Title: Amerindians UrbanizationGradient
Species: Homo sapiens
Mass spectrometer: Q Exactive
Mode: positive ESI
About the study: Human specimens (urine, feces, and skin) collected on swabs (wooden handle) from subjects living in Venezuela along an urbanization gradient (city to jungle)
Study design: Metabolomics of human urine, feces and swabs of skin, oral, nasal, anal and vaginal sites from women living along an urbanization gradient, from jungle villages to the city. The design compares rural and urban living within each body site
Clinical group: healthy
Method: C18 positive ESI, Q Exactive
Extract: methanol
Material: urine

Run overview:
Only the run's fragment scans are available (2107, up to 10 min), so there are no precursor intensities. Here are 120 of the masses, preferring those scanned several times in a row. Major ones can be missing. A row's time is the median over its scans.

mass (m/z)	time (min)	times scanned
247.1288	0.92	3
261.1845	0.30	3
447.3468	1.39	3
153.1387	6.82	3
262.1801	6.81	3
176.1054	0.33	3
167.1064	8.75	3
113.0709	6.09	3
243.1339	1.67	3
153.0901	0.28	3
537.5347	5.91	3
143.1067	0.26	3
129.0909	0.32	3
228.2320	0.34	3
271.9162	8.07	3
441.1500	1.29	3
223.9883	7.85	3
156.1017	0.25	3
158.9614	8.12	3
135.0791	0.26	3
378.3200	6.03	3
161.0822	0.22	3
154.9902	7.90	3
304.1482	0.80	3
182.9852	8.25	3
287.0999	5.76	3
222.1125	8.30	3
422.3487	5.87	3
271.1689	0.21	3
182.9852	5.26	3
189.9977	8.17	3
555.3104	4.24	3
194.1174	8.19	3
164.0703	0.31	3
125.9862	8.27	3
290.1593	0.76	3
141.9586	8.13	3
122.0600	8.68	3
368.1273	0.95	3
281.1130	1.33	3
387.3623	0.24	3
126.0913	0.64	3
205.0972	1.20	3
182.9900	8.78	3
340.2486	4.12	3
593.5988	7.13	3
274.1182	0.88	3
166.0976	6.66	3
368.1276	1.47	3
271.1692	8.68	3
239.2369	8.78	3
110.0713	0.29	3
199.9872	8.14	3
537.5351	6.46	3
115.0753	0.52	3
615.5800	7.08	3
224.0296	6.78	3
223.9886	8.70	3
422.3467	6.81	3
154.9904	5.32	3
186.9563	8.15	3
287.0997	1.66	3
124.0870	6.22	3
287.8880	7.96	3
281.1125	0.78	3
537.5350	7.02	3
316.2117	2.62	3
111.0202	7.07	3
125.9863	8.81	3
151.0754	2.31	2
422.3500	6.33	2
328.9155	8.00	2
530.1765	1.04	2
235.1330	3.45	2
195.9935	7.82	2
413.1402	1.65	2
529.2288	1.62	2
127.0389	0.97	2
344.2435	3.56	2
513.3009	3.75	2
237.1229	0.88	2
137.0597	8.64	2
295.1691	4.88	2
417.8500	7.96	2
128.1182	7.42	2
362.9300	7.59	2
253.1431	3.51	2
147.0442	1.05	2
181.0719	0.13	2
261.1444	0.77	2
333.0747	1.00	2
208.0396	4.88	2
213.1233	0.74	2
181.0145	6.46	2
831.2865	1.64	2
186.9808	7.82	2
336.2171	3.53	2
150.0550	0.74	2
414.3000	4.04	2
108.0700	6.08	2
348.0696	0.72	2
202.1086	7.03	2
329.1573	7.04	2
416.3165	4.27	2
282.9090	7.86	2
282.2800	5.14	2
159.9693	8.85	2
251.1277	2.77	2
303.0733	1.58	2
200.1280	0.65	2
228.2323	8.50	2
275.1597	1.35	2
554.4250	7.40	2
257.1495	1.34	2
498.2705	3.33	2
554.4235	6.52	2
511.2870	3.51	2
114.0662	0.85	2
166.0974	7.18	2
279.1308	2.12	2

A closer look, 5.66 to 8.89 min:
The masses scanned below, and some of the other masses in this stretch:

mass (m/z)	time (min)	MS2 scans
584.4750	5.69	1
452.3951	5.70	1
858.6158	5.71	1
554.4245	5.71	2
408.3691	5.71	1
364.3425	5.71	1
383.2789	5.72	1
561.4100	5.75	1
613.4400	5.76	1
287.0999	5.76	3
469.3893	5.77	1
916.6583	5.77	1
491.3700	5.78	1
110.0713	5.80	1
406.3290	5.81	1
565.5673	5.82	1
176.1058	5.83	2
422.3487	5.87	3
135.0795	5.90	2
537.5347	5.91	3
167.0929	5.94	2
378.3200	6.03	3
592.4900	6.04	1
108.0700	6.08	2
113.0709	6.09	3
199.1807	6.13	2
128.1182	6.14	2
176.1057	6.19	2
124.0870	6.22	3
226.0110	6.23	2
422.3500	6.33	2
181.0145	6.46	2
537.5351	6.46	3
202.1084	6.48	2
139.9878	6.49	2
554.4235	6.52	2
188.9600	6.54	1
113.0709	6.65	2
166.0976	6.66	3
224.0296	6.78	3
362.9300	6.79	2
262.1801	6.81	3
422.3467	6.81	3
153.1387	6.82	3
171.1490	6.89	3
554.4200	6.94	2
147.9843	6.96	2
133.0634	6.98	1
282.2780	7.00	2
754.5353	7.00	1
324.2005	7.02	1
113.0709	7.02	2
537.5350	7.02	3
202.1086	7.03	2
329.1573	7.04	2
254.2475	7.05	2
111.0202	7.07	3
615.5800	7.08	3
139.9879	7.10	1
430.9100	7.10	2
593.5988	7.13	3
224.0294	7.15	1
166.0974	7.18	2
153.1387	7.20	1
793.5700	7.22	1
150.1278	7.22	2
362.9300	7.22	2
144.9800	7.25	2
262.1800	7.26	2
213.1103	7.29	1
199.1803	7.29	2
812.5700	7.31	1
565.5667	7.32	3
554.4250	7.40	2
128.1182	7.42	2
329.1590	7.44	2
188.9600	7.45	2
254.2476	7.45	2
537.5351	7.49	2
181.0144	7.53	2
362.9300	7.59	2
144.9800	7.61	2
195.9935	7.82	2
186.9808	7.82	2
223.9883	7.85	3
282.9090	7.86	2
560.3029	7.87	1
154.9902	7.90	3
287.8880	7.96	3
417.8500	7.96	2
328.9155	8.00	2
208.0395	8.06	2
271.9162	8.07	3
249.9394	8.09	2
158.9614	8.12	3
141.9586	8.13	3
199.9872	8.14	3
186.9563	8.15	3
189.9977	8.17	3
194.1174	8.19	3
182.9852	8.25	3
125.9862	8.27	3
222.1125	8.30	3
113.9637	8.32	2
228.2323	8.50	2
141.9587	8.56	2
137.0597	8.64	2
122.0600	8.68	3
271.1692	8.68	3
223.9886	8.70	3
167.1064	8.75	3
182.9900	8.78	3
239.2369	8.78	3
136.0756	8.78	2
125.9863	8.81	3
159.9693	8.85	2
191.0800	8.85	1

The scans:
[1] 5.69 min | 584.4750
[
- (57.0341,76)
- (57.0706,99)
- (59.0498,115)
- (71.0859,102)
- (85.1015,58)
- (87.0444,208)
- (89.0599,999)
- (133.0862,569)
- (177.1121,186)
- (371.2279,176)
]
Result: [M+NH4]+ of C30H62O9; a weak lead is CCCCCCCCCCCCCCOCCOCCOCCOCCOCCOCCOCCOCCO or something close to it. (p = 0.58).
Fragment ions: 57.0341: C3H5O+ | 57.0706: C4H9+ | 59.0498: C3H7O+ | 71.0859: C5H11+ | 85.1015: C6H13+ | 87.0444: C4H7O2+ | 89.0599: C4H9O2+ | 133.0862: C6H13O3+ | 177.1121: C8H17O4+ | 371.2279: C16H35O9+

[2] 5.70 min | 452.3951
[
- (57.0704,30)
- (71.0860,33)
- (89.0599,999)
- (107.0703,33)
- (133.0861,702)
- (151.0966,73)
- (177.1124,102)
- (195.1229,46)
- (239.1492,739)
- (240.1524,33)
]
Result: Likely CCCCCCCCCCCCCCOCCOCCOCCOCCOCCO or a close isomer (C24H50O6, [M+NH4]+). (p = 0.75). Likely class: Organooxygen compounds.
Fragment ions: 151.0966: C6H15O4+ | 195.1229: C8H19O5+ | 239.1492: C10H23O6+

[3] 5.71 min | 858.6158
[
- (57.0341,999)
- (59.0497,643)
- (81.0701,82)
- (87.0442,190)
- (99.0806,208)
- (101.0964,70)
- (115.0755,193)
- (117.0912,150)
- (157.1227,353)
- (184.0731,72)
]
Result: Ion formula probably C43H88NO15+. (p = 0.51).
Fragment ions: 57.0341: C3H5O+ | 59.0497: C3H7O+ | 81.0701: C6H9+ | 87.0442: C4H7O2+ | 99.0806: C6H11O+ | 101.0964: C6H13O+ | 115.0755: C6H11O2+ | 117.0912: C6H13O2+ | 157.1227: C9H17O2+

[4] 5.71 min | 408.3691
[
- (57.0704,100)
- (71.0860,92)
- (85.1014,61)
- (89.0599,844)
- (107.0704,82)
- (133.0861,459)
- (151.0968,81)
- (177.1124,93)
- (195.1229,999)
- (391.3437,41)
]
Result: [M+NH4]+ of C22H46O5; a weak lead is 2-[2-[2-(2-tetradecoxyethoxy)ethoxy]ethoxy]ethanol, CCCCCCCCCCCCCCOCCOCCOCCOCCO or something close to it. (p = 0.64). Likely class: Organooxygen compounds.
Fragment ions: 57.0704: C4H9+ | 71.0860: C5H11+ | 85.1014: C6H13+ | 107.0704: C4H11O3+ | 151.0968: C6H15O4+ | 195.1229: C8H19O5+ | 391.3437: C22H47O5+ (loss of NH3)

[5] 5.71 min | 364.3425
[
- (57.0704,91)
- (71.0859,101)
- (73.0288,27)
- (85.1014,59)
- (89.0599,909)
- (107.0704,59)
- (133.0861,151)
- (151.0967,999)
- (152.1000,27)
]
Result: [M+NH4]+ of C20H42O4; a weak lead is 2-[2-(2-tetradecoxyethoxy)ethoxy]ethanol, CCCCCCCCCCCCCCOCCOCCOCCO or something close to it. (p = 0.59). Likely class: Organooxygen compounds.
Fragment ions: 57.0704: C4H9+ | 71.0859: C5H11+ | 85.1014: C6H13+ | 107.0704: C4H11O3+ | 151.0967: C6H15O4+

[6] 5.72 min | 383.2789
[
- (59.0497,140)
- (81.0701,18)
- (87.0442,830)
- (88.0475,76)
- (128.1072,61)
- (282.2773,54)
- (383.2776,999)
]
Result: Ion formula probably C22H39O5+. This ion alone may not settle the call. (p = 0.55).
Fragment ions: 59.0497: C3H7O+ | 87.0442: C4H7O2+ | 383.2776: C22H39O5+ (precursor)

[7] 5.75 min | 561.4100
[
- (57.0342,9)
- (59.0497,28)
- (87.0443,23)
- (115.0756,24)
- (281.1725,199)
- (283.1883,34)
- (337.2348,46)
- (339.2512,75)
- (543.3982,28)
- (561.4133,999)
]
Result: Precursor loses H2O to 543.3982. Small ions: 115.0756 C6H11O2+, 87.0443 C4H7O2+, 59.0497 C3H7O+. No confident formula. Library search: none.

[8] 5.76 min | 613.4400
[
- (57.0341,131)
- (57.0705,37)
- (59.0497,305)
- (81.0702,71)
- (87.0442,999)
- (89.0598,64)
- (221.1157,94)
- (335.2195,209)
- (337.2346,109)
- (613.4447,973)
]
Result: Ion formula probably C36H62NaO6+. This ion alone may not settle the call. (p = 0.55).
Fragment ions: 57.0341: C3H5O+ | 59.0497: C3H7O+ | 81.0702: C6H9+ | 87.0442: C4H7O2+ | 221.1157: C11H18NaO3+ | 335.2195: C18H32NaO4+ | 337.2346: C18H34NaO4+ | 613.4447: C36H62NaO6+ (precursor)

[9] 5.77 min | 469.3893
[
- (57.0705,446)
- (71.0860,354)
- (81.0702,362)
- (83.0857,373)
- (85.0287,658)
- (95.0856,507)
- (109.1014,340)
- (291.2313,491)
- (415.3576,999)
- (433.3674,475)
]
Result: Precursor loses 2 H2O to 433.3674, 3 H2O to 415.3576. Small ions: 109.1014 C8H13+, 95.0856 C7H11+, 85.0287 C4H5O2+, 83.0857 C6H11+, 81.0702 C6H9+, 71.0860 C5H11+, 57.0705 C4H9+. No confident formula. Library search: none.

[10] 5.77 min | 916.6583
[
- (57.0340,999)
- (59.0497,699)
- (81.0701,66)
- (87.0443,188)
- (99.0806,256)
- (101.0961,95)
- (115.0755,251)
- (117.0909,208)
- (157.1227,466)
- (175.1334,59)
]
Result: [M+NH4]+ of C46H90O16; a weak lead is CCCCCCCCC=CCCCCCCCC(=O)OCCOCCOCCOCCOCCOCCOCCOCCOCCOCCOCCOCCOCCOCCO or something close to it. This scan alone may not settle the call. (p = 0.68).
Fragment ions: 57.0340: C3H5O+ | 59.0497: C3H7O+ | 81.0701: C6H9+ | 87.0443: C4H7O2+ | 99.0806: C6H11O+ | 101.0961: C6H13O+ | 115.0755: C6H11O2+ | 117.0909: C6H13O2+ | 157.1227: C9H17O2+ | 175.1334: C9H19O3+

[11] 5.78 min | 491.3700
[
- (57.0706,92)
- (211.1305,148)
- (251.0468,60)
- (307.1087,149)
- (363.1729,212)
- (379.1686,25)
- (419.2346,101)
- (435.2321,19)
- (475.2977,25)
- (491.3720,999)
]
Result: Ion formula probably C30H51O5+. This scan alone may not settle the call.

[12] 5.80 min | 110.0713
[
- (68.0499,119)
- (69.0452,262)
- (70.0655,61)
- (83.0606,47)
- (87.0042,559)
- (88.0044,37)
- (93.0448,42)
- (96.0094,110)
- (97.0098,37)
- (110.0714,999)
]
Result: Ion formula probably C5H8N3+.

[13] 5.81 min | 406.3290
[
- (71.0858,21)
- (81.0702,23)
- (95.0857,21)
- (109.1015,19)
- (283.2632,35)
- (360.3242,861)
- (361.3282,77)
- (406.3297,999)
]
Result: Composition C23H45NNaO3+; not identified further. This scan alone may not settle the call. (p = 0.90).
Fragment ions: 283.2632: C18H35O2+ | 360.3242: C22H43NNaO+ (loss of CH2O2) | 406.3297: C23H45NNaO3+ (precursor)
Ranked candidates for C23H45NO3 [M+Na]+: Serinolamide A, CCCCCCCCCCCCCC=CCCC(=O)N(C)C(CO)COC (23%) | 11-(dodecanoylamino)undecanoic acid, CCCCCCCCCCCC(=O)NCCCCCCCCCCC(=O)O (3%) | not listed (74%)

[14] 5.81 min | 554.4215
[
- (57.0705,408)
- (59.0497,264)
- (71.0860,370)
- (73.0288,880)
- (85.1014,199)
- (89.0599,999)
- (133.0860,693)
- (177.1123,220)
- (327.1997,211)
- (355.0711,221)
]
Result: Small ions: 89.0599 C4H9O2+, 85.1014 C6H13+, 73.0288 C3H5O2+, 71.0860 C5H11+, 59.0497 C3H7O+, 57.0705 C4H9+. Possible markers: 89.0599 (polyethylene glycol unit). No confident formula. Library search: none.

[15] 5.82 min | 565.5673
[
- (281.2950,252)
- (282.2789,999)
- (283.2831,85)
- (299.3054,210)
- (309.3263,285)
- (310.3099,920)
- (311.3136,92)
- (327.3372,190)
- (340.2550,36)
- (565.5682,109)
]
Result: Likely N-[2-(hexadecanoylamino)ethyl]octadecanamide, CCCCCCCCCCCCCCCCCC(=O)NCCNC(=O)CCCCCCCCCCCCCCC or a close isomer (C36H72N2O2, [M+H]+). (p = 0.73). Likely class: Fatty Acyls.
Fragment ions: 281.2950: C18H37N2+ | 282.2789: C18H36NO+ | 299.3054: C18H39N2O+ | 309.3263: C20H41N2+ | 310.3099: C20H40NO+ | 327.3372: C20H43N2O+ | 565.5682: C36H73N2O2+ (precursor)

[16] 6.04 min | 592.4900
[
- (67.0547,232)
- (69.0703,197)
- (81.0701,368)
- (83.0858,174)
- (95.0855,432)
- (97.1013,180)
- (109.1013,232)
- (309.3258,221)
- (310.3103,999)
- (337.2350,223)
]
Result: Ion formula probably C36H66NO5+. (p = 0.51).
Fragment ions: 67.0547: C5H7+ | 69.0703: C5H9+ | 81.0701: C6H9+ | 83.0858: C6H11+ | 95.0855: C7H11+ | 97.1013: C7H13+ | 109.1013: C8H13+ | 310.3103: C20H40NO+

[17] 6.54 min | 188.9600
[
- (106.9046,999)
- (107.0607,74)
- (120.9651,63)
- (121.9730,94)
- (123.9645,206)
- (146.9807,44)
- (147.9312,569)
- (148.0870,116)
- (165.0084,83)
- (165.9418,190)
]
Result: Likely inorganic or metal-containing ion. (p = 0.80)

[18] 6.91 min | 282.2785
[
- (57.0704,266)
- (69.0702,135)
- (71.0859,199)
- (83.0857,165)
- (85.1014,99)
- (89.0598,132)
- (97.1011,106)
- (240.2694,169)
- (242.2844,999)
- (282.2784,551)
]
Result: Ion formula probably C18H36NO+. Possibly formed in the source. (p = 0.61).
Fragment ions: 57.0704: C4H9+ | 69.0702: C5H9+ | 71.0859: C5H11+ | 83.0857: C6H11+ | 85.1014: C6H13+ | 97.1011: C7H13+ | 240.2694: C16H34N+ (loss of C2H2O) | 282.2784: C18H36NO+ (precursor)

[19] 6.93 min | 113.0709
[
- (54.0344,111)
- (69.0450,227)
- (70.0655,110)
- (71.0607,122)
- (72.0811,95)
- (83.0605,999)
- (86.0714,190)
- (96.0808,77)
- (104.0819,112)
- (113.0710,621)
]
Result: C5H9N2O+; most likely C5H8N2O as [M+H]+. No structure assigned. (p = 0.75).
Fragment ions: 54.0344: C3H4N+ (loss of C2H5NO) | 69.0450: C3H5N2+ (loss of C2H4O) | 70.0655: C4H8N+ (loss of HNCO) | 71.0607: C3H7N2+ (loss of C2H2O) | 83.0605: C4H7N2+ (loss of CH2O) | 113.0710: C5H9N2O+ (precursor)

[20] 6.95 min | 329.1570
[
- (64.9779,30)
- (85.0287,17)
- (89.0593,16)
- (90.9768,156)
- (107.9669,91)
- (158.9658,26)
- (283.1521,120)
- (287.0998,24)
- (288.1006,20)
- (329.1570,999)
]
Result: Ion formula probably C14H26NaO7+. This ion alone may not settle the call.

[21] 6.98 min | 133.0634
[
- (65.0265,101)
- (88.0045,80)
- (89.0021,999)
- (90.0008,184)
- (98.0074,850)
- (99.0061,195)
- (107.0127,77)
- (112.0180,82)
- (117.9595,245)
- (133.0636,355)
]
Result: No confident formula. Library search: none.

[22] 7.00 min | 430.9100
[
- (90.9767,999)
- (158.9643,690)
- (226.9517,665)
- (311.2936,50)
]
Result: Likely salt cluster ion. (p = 0.80)

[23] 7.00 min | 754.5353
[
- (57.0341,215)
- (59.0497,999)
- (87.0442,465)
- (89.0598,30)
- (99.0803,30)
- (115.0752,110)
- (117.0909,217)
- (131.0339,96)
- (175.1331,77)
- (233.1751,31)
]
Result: Small ions: 87.0442 C4H7O2+, 59.0497 C3H7O+, 57.0341 C3H5O+. No confident formula. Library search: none.

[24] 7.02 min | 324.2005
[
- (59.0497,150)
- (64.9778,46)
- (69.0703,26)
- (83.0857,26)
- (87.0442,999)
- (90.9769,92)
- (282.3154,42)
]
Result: C14H30NO7+; most likely C14H26O7 as [M+NH4]+. No structure assigned. (p = 0.74).
Fragment ions: 59.0497: C3H7O+ | 87.0442: C4H7O2+

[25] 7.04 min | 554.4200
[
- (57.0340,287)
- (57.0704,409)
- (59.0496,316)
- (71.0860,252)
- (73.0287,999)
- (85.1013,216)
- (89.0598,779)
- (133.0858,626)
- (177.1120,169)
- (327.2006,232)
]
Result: Small ions: 89.0598 C4H9O2+, 85.1013 C6H13+, 73.0287 C3H5O2+, 71.0860 C5H11+, 59.0496 C3H7O+, 57.0704 C4H9+, 57.0340 C3H5O+. Possible markers: 89.0598 (polyethylene glycol unit). No confident formula. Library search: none.

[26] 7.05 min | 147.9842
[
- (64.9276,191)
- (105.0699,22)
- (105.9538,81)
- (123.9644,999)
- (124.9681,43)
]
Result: Likely inorganic or metal-containing ion. (p = 0.80)

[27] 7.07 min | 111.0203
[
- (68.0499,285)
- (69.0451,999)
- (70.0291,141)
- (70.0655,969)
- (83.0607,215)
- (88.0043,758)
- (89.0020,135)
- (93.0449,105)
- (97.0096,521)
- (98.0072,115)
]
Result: No confident formula. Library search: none.

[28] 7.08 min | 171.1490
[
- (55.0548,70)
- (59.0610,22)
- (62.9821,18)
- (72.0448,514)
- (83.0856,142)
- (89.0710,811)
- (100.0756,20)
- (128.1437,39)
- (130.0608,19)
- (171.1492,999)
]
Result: C9H19N2O+; most likely C9H18N2O as [M+H]+. No structure assigned. (p = 0.90).
Fragment ions: 55.0548: C4H7+ | 72.0448: C3H6NO+ (loss of C6H13N) | 83.0856: C6H11+ (loss of C3H8N2O) | 89.0710: C3H9N2O+ (loss of C6H10) | 128.1437: C8H18N+ (loss of HNCO) | 171.1492: C9H19N2O+ (precursor)
Ranked candidates for C9H18N2O [M+H]+: 3-Cyclohexyl-1,1-dimethylurea, CN(C)C(=O)NC1CCCCC1 (28%) | not listed (72%)

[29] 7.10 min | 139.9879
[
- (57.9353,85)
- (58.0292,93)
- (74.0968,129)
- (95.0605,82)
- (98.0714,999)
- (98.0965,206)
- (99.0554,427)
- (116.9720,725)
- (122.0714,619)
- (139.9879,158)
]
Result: Likely inorganic or metal-containing ion. This scan alone may not settle the call. (p = 0.78)

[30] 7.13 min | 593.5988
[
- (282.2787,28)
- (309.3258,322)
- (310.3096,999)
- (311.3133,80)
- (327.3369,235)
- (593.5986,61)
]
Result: Likely CCCCCCCCCCCCCCCCCC(=O)NCCNC(=O)CCCCCCCCCCCCCCCCC or a close isomer (C38H76N2O2, [M+H]+). (p = 0.75). Likely class: Fatty Acyls.
Fragment ions: 309.3258: C20H41N2+ | 310.3096: C20H40NO+ | 327.3369: C20H43N2O+ | 593.5986: C38H77N2O2+ (precursor)

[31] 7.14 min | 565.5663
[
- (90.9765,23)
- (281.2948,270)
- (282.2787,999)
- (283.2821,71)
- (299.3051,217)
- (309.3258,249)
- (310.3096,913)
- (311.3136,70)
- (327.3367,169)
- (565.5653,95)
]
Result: Likely N-[2-(hexadecanoylamino)ethyl]octadecanamide, CCCCCCCCCCCCCCCCCC(=O)NCCNC(=O)CCCCCCCCCCCCCCC or a close isomer (C36H72N2O2, [M+H]+). (p = 0.73). Likely class: Fatty Acyls.
Fragment ions: 281.2948: C18H37N2+ | 282.2787: C18H36NO+ | 299.3051: C18H39N2O+ | 309.3258: C20H41N2+ | 310.3096: C20H40NO+ | 327.3367: C20H43N2O+ | 565.5653: C36H73N2O2+ (precursor)

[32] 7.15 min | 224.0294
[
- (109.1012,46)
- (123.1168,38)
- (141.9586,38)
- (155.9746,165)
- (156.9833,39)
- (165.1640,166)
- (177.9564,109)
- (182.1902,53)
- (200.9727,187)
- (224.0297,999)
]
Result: No confident formula. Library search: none.

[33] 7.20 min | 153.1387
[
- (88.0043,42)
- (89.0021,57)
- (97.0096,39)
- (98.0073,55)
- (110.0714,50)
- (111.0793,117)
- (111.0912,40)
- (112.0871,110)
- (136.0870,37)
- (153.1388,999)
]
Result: Composition C9H17N2+; not identified further. This ion alone may not settle the call.

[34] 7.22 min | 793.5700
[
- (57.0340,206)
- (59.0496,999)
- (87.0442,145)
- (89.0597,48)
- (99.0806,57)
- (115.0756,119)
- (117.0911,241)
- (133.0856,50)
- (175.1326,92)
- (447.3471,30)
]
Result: Small ions: 117.0911 C6H13O2+, 115.0756 C6H11O2+, 99.0806 C6H11O+, 87.0442 C4H7O2+, 59.0496 C3H7O+, 57.0340 C3H5O+. No confident formula. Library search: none.

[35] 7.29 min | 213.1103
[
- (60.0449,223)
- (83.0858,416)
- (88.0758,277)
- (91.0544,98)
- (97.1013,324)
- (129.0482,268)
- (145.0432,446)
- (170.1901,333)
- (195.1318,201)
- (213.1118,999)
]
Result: Small ions: 97.1013 C7H13+, 91.0544 C7H7+, 88.0758 C4H10NO+, 83.0858 C6H11+, 60.0449 C2H6NO+. Possible markers: 91.0544 (benzyl or tropylium). No confident formula. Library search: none.

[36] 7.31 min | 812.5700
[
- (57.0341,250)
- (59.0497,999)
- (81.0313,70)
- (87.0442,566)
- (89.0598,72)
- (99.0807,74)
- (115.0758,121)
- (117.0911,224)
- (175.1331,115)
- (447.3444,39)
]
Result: Small ions: 115.0758 C6H11O2+, 99.0807 C6H11O+, 89.0598 C4H9O2+, 87.0442 C4H7O2+, 59.0497 C3H7O+, 57.0341 C3H5O+. No confident formula. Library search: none.

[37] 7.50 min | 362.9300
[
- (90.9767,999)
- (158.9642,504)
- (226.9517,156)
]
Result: Likely salt cluster ion. (p = 0.97)

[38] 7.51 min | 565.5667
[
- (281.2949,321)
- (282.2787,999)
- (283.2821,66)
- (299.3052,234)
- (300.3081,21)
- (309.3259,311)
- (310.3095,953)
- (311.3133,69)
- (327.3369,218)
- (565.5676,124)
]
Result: Likely N-[2-(hexadecanoylamino)ethyl]octadecanamide, CCCCCCCCCCCCCCCCCC(=O)NCCNC(=O)CCCCCCCCCCCCCCC or a close isomer (C36H72N2O2, [M+H]+). (p = 0.73). Likely class: Fatty Acyls.
Fragment ions: 281.2949: C18H37N2+ | 282.2787: C18H36NO+ | 299.3052: C18H39N2O+ | 309.3259: C20H41N2+ | 310.3095: C20H40NO+ | 327.3369: C20H43N2O+ | 565.5676: C36H73N2O2+ (precursor)

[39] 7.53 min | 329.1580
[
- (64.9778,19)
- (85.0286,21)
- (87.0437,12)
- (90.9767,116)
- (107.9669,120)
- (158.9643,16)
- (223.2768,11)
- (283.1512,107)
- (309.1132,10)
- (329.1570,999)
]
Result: Ion formula probably C14H26NaO7+. This ion alone may not settle the call.

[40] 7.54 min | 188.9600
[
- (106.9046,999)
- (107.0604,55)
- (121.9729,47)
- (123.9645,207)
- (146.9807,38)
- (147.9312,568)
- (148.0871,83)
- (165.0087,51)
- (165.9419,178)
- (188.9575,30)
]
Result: Likely inorganic or metal-containing ion. (p = 0.80)

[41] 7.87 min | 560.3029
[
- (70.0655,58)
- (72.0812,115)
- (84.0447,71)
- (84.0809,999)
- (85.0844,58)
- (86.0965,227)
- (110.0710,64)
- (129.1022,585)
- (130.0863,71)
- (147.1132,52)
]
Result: Small ions: 110.0710 C5H8N3+, 86.0965 C5H12N+, 84.0809 C5H10N+, 84.0447 C4H6NO+, 72.0812 C4H10N+, 70.0655 C4H8N+. Possible markers: 86.0965 (leucine or isoleucine immonium), 84.0809 (lysine or pipecolate immonium). No confident formula. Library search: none.

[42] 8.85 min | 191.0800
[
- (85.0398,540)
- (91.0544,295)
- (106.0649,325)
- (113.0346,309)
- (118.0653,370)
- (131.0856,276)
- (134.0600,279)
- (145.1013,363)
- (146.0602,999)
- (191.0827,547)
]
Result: Small ions: 118.0653 C8H8N+, 113.0346 C4H5N2O2+, 106.0649 C7H8N+, 91.0544 C7H7+, 85.0398 C3H5N2O+. Possible markers: 91.0544 (benzyl or tropylium). No confident formula. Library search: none.

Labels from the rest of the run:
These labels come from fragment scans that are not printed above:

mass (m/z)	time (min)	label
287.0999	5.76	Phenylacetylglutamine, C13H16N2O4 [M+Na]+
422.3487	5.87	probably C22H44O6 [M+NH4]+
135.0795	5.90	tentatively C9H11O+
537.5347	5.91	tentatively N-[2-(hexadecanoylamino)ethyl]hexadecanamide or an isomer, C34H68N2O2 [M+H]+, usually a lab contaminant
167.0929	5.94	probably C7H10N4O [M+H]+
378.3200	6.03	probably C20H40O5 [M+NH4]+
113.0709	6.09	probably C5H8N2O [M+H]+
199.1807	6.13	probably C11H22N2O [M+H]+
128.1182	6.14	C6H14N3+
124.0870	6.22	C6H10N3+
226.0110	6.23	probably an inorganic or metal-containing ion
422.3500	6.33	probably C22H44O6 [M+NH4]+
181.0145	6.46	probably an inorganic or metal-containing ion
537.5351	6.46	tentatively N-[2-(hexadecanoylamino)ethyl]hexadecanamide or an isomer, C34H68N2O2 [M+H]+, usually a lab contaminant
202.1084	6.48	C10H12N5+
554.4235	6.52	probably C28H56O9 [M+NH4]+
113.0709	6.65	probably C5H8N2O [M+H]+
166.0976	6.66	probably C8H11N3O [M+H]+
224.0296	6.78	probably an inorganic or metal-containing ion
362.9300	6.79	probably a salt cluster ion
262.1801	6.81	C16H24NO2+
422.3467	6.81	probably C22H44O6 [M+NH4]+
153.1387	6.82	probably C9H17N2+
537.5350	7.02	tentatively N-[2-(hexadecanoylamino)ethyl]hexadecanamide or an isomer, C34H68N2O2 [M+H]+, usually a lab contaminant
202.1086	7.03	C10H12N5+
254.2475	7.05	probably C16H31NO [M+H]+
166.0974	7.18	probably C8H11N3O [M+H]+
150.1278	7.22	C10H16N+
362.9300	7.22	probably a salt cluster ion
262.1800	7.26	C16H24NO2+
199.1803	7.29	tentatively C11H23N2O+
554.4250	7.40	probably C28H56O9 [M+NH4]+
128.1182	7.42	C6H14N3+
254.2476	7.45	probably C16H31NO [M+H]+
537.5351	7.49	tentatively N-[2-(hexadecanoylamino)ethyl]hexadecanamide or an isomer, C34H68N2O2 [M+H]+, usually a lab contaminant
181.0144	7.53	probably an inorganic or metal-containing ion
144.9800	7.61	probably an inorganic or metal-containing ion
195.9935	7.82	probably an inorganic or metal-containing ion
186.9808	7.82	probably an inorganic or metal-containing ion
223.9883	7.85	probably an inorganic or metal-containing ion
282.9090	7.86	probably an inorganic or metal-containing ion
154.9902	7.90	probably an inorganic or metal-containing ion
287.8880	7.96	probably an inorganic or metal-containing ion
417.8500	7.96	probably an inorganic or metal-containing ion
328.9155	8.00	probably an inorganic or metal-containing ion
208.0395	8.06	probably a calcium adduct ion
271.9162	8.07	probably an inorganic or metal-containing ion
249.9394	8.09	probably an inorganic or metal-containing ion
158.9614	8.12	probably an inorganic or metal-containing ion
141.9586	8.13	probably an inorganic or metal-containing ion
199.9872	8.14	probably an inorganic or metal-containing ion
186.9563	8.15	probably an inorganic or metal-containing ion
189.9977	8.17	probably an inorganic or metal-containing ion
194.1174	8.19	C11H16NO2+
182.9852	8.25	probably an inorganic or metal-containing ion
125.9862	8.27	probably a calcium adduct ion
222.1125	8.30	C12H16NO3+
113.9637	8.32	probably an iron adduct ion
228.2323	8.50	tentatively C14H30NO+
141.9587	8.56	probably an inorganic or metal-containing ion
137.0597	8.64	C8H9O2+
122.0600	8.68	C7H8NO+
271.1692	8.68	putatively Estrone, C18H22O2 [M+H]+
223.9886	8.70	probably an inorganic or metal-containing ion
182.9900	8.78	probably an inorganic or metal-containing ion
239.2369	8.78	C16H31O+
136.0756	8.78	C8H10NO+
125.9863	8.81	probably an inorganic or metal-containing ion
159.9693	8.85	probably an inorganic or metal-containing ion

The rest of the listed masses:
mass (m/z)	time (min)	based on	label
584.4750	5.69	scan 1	tentatively CCCCCCCCCCCCCCOCCOCCOCCOCCOCCOCCOCCOCCO or an isomer, C30H62O9 [M+NH4]+, usually a lab contaminant
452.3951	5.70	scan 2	likely CCCCCCCCCCCCCCOCCOCCOCCOCCOCCO or an isomer, C24H50O6 [M+NH4]+, usually a lab contaminant
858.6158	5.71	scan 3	tentatively C43H88NO15+
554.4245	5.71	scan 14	unknown
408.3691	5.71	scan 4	tentatively 2-[2-[2-(2-tetradecoxyethoxy)ethoxy]ethoxy]ethanol or an isomer, C22H46O5 [M+NH4]+, usually a lab contaminant
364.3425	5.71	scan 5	tentatively 2-[2-(2-tetradecoxyethoxy)ethoxy]ethanol or an isomer, C20H42O4 [M+NH4]+, usually a lab contaminant
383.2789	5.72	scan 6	tentatively C22H39O5+
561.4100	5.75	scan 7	unknown
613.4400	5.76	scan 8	tentatively C36H62NaO6+
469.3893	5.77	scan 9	unknown
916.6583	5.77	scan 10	tentatively CCCCCCCCC=CCCCCCCCC(=O)OCCOCCOCCOCCOCCOCCOCCOCCOCCOCCOCCOCCOCCOCCO or an isomer, C46H90O16 [M+NH4]+, usually a lab contaminant
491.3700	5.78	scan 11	tentatively C30H51O5+
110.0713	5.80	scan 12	tentatively C5H8N3+
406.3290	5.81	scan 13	probably C23H45NNaO3+
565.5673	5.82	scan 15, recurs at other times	likely N-[2-(hexadecanoylamino)ethyl]octadecanamide or an isomer, C36H72N2O2 [M+H]+, usually a lab contaminant (perhaps background, or a peak's tail)
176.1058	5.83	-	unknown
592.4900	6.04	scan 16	tentatively C36H66NO5+
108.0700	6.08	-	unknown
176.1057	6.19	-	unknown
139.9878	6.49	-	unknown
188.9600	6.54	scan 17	probably an inorganic or metal-containing ion
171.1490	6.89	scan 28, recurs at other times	probably C9H18N2O [M+H]+ (perhaps background, or a peak's tail)
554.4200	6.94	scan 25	unknown
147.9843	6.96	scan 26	probably an inorganic or metal-containing ion
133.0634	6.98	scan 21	unknown
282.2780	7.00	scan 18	tentatively C18H36NO+
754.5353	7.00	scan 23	unknown
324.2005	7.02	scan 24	probably C14H26O7 [M+NH4]+
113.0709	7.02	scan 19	probably C5H8N2O [M+H]+
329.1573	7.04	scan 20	tentatively C14H26NaO7+
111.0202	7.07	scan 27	unknown
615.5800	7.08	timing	probably [M+Na]+ of the molecule that gives 593.5988 (C38H76N2O2), usually a lab contaminant
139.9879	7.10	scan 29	probably an inorganic or metal-containing ion
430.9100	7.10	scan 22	probably a salt cluster ion
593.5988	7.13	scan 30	likely CCCCCCCCCCCCCCCCCC(=O)NCCNC(=O)CCCCCCCCCCCCCCCCC or an isomer, C38H76N2O2 [M+H]+, usually a lab contaminant
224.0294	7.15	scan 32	unknown
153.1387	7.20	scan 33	probably C9H17N2+
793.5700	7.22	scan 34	unknown
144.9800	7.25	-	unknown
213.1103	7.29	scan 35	unknown
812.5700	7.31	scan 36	unknown
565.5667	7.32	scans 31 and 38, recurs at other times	likely N-[2-(hexadecanoylamino)ethyl]octadecanamide or an isomer, C36H72N2O2 [M+H]+, usually a lab contaminant (perhaps background, or a peak's tail)
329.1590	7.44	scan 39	tentatively C14H26NaO7+
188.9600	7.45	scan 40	probably an inorganic or metal-containing ion
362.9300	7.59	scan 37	probably a salt cluster ion
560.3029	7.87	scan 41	unknown
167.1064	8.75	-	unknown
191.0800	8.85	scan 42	unknown

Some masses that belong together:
- At 7.13 min, 2 masses probably come from one molecule, likely CCCCCCCCCCCCCCCCCC(=O)NCCNC(=O)CCCCCCCCCCCCCCCCC or an isomer (C38H76N2O2), usually a lab contaminant: 593.5988 [M+H]+ and 615.5800 [M+Na]+.